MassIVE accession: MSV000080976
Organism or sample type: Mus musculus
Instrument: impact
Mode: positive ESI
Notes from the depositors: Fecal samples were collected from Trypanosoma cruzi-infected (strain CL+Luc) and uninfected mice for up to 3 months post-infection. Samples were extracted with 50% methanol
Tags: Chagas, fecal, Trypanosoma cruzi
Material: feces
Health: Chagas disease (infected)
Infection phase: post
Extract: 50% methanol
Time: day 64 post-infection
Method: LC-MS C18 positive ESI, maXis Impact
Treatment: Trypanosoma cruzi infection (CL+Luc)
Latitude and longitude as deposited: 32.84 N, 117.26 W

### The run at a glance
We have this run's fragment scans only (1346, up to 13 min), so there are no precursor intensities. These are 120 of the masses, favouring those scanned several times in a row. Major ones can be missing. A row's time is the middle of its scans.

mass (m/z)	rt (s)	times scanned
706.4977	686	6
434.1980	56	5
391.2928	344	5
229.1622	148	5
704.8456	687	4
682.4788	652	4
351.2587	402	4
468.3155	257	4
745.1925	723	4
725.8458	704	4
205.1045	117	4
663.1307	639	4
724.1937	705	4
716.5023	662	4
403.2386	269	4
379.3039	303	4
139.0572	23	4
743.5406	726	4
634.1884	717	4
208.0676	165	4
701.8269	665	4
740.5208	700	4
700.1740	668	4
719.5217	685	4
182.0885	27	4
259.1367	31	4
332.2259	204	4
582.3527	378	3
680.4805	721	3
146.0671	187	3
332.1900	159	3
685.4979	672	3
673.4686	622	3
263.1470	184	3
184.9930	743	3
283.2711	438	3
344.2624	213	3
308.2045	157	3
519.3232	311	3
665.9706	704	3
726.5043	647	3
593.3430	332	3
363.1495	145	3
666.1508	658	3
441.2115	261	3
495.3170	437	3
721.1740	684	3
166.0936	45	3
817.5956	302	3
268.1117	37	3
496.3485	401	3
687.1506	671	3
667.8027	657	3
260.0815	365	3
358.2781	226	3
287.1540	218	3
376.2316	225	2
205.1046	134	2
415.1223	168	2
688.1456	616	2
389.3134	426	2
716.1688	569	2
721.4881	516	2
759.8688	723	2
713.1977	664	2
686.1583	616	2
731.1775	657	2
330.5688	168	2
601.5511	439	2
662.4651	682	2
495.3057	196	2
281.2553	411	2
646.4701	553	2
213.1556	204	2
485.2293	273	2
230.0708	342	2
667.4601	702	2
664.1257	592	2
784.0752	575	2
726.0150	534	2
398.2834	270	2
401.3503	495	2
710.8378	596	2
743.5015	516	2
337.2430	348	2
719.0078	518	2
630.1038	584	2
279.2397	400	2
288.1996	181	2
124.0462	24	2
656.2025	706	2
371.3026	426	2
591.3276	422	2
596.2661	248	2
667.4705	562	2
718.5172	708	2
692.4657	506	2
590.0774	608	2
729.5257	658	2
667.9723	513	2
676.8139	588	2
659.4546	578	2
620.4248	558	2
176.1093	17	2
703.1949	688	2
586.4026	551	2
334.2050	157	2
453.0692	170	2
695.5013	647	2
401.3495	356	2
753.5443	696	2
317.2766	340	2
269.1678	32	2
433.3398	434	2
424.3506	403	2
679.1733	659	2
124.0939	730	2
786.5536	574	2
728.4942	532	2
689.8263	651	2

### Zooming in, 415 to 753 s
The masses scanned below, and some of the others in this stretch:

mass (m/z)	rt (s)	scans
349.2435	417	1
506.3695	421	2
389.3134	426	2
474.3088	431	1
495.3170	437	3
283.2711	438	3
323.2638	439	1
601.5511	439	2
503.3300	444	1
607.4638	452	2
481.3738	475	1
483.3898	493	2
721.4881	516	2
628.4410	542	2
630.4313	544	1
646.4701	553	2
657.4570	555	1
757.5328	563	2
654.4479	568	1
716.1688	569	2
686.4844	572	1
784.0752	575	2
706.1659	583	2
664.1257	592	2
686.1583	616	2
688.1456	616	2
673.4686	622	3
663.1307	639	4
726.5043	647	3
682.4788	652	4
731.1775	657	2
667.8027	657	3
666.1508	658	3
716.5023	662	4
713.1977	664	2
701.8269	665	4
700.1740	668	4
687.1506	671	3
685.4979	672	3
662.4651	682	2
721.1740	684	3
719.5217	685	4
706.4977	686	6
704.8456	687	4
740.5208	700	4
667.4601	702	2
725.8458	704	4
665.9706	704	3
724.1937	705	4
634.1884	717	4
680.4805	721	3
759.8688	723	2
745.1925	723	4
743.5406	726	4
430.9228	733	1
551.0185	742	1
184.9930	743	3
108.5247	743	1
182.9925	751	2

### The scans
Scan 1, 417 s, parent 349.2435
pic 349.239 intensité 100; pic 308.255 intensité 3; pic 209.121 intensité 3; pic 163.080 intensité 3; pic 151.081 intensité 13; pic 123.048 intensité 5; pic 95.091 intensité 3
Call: Formula candidates: C18H37O4S+, score 0.42.

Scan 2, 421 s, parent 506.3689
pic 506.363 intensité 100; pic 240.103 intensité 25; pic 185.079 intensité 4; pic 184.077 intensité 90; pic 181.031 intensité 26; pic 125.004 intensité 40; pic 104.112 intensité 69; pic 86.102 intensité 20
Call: Tentatively the lipid LPC O-18:2 (C26H52NO6P, [M+H]+).

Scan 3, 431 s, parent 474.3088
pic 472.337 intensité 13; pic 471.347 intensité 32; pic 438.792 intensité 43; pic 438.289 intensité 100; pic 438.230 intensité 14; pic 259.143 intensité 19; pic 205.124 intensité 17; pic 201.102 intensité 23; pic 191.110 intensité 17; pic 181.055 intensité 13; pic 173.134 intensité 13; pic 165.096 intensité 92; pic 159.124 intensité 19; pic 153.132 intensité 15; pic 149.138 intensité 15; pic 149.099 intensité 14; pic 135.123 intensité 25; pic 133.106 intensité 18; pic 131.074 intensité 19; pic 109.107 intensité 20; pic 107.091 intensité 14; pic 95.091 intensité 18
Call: Mass differences fit 2 H2O to 438.289. Fragments with one fitting formula: 173.134 C13H17+, 159.124 C6H15N4O+.

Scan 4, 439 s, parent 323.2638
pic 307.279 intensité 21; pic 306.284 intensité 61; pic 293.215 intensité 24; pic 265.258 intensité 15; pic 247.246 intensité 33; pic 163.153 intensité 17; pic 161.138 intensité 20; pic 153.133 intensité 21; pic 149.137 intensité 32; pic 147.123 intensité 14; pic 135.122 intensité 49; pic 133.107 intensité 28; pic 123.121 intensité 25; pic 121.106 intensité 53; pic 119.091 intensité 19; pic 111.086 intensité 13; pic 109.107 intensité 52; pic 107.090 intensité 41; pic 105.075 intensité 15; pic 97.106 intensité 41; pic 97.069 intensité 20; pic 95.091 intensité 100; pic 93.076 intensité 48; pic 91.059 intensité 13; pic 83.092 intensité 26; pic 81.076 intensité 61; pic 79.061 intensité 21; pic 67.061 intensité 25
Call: Unassigned.

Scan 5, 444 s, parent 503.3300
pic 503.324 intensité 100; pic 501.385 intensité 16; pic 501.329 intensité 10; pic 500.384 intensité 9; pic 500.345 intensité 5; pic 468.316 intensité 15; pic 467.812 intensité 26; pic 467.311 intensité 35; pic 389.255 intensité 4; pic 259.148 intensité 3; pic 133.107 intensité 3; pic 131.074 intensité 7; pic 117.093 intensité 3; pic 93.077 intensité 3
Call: Mass differences fit 2 H2O to 467.311. Fragments with one fitting formula: 117.093 C6H13O2+.

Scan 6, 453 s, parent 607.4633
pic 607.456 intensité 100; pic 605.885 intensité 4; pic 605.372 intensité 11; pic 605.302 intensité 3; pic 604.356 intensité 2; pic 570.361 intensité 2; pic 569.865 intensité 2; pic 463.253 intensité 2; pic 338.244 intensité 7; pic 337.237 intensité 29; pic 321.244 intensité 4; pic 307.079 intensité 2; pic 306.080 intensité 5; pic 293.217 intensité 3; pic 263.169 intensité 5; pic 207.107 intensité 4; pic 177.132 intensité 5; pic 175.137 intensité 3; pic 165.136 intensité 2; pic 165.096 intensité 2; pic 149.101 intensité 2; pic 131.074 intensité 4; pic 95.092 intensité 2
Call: Ion formula probably C34H64NaO7+. A better scan would help confirm this.

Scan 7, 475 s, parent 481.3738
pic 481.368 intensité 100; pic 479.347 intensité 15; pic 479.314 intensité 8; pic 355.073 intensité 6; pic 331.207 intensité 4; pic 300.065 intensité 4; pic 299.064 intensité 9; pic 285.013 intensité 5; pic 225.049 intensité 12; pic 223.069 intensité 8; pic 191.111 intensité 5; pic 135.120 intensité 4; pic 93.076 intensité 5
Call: Reads as siloxane background ion.

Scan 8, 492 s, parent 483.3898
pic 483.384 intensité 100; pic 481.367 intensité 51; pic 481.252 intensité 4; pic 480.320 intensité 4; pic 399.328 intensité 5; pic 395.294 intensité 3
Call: Formula candidates: C32H51O3+, score 0.19.

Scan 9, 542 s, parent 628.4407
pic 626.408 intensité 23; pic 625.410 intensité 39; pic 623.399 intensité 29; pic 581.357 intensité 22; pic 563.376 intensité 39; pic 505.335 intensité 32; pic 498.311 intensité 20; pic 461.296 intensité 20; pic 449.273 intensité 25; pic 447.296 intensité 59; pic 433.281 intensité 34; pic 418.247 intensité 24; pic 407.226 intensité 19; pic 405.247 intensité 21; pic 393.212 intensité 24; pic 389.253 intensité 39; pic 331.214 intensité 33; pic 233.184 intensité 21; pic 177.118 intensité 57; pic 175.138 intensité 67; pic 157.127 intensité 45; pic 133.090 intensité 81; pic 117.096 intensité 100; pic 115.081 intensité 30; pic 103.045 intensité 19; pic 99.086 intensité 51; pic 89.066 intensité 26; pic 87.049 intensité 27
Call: Reads as siloxane background ion. A better scan would help confirm this.

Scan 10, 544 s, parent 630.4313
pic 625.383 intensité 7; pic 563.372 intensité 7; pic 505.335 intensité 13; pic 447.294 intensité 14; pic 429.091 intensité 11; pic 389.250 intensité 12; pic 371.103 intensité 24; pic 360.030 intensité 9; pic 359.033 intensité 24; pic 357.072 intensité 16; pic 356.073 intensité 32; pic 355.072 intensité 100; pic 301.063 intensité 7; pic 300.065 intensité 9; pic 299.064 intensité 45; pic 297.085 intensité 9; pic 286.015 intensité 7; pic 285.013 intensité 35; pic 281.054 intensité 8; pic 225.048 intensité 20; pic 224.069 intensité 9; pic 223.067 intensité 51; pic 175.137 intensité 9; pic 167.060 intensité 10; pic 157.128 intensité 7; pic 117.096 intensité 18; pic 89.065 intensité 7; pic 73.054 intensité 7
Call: Reads as siloxane background ion.

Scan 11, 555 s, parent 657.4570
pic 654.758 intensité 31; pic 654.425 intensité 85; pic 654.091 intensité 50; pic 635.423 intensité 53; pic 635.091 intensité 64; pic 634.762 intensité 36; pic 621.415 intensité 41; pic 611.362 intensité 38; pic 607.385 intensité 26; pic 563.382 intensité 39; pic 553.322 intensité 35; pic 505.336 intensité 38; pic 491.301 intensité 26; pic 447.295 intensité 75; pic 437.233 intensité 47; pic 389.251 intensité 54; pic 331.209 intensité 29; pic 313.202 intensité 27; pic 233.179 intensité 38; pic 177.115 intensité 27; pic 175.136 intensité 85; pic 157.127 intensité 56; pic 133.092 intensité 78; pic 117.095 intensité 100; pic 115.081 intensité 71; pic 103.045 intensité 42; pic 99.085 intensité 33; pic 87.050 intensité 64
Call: Ion formula probably C34H66NaO10+. This spectrum alone may not be enough to confirm it. Much of the strong signal is not assigned to this ion.

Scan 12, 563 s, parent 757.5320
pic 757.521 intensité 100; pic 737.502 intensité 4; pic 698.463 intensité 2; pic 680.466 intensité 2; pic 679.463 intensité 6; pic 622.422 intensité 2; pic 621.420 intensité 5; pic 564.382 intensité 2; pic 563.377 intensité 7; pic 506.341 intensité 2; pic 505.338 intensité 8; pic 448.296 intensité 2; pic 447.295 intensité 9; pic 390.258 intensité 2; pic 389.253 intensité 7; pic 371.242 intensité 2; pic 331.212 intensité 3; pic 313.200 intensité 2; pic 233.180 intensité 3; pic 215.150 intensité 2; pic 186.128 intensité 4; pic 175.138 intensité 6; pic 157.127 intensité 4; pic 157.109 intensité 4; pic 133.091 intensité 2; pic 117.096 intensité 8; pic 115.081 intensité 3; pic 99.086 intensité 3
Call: Mass differences fit C3H9N to 698.463.

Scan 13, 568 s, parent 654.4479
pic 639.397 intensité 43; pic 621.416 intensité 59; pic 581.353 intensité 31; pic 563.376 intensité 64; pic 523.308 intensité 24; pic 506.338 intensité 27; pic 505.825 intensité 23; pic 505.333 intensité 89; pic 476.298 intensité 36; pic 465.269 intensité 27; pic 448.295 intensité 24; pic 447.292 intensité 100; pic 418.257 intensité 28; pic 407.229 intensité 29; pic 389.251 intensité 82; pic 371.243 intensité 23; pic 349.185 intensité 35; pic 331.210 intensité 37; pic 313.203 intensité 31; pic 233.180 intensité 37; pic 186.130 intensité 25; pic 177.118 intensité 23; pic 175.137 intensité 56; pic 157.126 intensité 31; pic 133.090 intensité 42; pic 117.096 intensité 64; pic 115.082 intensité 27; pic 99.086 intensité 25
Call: Not annotated.

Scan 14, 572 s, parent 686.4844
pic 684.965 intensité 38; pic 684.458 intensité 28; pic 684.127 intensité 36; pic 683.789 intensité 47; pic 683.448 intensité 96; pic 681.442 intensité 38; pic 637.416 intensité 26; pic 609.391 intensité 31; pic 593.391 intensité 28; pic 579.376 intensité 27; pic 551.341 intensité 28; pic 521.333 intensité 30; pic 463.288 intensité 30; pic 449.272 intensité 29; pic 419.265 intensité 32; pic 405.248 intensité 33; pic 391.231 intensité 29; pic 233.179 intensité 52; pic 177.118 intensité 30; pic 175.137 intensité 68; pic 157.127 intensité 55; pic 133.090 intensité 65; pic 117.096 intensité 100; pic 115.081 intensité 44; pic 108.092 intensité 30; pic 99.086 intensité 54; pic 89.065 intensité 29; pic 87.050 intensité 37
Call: Ion formula probably C37H68NO10+. Another ion of the same compound would help confirm this. Much of the strong signal is not assigned to this ion.

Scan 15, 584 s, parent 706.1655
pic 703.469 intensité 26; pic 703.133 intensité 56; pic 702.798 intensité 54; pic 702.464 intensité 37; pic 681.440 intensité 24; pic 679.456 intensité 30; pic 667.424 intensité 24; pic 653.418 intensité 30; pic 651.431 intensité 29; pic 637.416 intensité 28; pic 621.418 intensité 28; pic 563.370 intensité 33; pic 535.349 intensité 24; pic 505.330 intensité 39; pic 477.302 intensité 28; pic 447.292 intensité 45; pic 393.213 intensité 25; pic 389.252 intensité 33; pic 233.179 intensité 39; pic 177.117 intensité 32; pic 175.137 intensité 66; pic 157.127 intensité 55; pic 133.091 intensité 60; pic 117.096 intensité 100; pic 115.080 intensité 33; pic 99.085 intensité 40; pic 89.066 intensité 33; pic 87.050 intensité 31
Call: Formula candidates: C33H38BrFNO10+, score 1.00.

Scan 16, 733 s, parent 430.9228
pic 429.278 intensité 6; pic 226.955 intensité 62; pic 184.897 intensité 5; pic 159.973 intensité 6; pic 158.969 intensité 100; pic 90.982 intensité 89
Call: Reads as inorganic or metal-containing ion. A better scan would help confirm this.

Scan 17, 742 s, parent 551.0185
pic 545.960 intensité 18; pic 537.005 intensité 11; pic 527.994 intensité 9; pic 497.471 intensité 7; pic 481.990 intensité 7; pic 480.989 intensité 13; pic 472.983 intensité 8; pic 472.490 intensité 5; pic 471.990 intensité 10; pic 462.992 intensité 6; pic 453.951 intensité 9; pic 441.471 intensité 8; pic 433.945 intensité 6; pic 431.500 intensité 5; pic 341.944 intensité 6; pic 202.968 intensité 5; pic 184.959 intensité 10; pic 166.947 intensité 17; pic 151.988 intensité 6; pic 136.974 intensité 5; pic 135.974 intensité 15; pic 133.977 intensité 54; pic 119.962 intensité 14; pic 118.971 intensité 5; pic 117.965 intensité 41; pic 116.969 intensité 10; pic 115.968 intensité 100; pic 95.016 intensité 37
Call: Reads as inorganic or metal-containing ion.

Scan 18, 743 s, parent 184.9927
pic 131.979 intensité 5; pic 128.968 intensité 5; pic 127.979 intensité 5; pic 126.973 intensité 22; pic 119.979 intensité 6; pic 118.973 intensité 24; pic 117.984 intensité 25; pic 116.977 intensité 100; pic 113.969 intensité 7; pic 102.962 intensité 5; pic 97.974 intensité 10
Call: Reads as inorganic or metal-containing ion.

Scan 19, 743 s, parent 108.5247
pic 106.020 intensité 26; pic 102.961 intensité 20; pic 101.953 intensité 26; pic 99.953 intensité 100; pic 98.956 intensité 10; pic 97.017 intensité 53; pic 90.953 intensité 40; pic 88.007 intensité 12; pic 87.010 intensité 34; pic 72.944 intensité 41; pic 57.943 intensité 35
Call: Reads as inorganic or metal-containing ion.

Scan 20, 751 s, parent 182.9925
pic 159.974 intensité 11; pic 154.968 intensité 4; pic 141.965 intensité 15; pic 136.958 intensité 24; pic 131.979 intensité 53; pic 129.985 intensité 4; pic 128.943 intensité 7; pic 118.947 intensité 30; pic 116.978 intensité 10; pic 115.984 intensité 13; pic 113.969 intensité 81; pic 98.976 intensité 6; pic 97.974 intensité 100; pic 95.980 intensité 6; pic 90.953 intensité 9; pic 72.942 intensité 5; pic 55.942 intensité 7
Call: Reads as inorganic or metal-containing ion.

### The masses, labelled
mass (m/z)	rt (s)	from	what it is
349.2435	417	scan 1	unknown
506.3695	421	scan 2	tentatively LPC O-18:2, C26H52NO6P [M+H]+
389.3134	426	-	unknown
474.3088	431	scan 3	unknown
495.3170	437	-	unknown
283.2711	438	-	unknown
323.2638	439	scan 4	unknown
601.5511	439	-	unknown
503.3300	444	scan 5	unknown
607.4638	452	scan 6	tentatively C34H64NaO7+
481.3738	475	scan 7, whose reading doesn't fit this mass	unknown
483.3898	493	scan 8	unknown
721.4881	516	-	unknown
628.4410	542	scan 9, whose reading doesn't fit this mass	unknown
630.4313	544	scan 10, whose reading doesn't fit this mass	unknown
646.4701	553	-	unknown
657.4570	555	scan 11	tentatively C34H66NaO10+ (the spectrum may be mixed)
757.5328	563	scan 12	unknown
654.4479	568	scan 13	unknown
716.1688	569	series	likely a PEG-type polymer or detergent, one of a series with steps of C2H4O
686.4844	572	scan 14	tentatively C37H68NO10+ (the spectrum may be mixed)
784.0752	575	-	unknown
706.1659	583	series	likely a PEG-type polymer or detergent, one of a series with steps of C2H4O
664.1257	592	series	likely a PEG-type polymer or detergent, one of a series with steps of C2H4O
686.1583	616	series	likely a PEG-type polymer or detergent, one of a series with steps of C2H4O
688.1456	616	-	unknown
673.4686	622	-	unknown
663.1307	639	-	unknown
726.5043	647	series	likely a PEG-type polymer or detergent, one of a series with steps of C2H4O
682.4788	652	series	likely a PEG-type polymer or detergent, one of a series with steps of C2H4O
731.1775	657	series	likely a PEG-type polymer or detergent, one of a series with steps of C2H4O
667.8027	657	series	likely a PEG-type polymer or detergent, one of a series with steps of C2H4O
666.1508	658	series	likely a PEG-type polymer or detergent, one of a series with steps of C2H4O
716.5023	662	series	likely a PEG-type polymer or detergent, one of a series with steps of C2H4O
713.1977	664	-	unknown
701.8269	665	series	likely a PEG-type polymer or detergent, one of a series with steps of C2H4O
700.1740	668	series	likely a PEG-type polymer or detergent, one of a series with steps of C2H4O
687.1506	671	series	likely a PEG-type polymer or detergent, one of a series with steps of C2H4O
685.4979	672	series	likely a PEG-type polymer or detergent, one of a series with steps of C2H4O
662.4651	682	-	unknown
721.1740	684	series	likely a PEG-type polymer or detergent, one of a series with steps of C2H4O
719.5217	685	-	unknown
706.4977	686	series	likely a PEG-type polymer or detergent, one of a series with steps of C2H4O
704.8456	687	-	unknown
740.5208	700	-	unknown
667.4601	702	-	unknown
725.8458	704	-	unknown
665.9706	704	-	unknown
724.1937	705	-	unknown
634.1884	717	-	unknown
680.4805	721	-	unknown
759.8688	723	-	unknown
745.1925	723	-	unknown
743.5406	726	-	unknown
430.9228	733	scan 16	probably an inorganic or metal-containing ion
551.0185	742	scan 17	probably an inorganic or metal-containing ion
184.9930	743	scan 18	probably an inorganic or metal-containing ion
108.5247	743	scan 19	probably an inorganic or metal-containing ion
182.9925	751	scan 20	probably an inorganic or metal-containing ion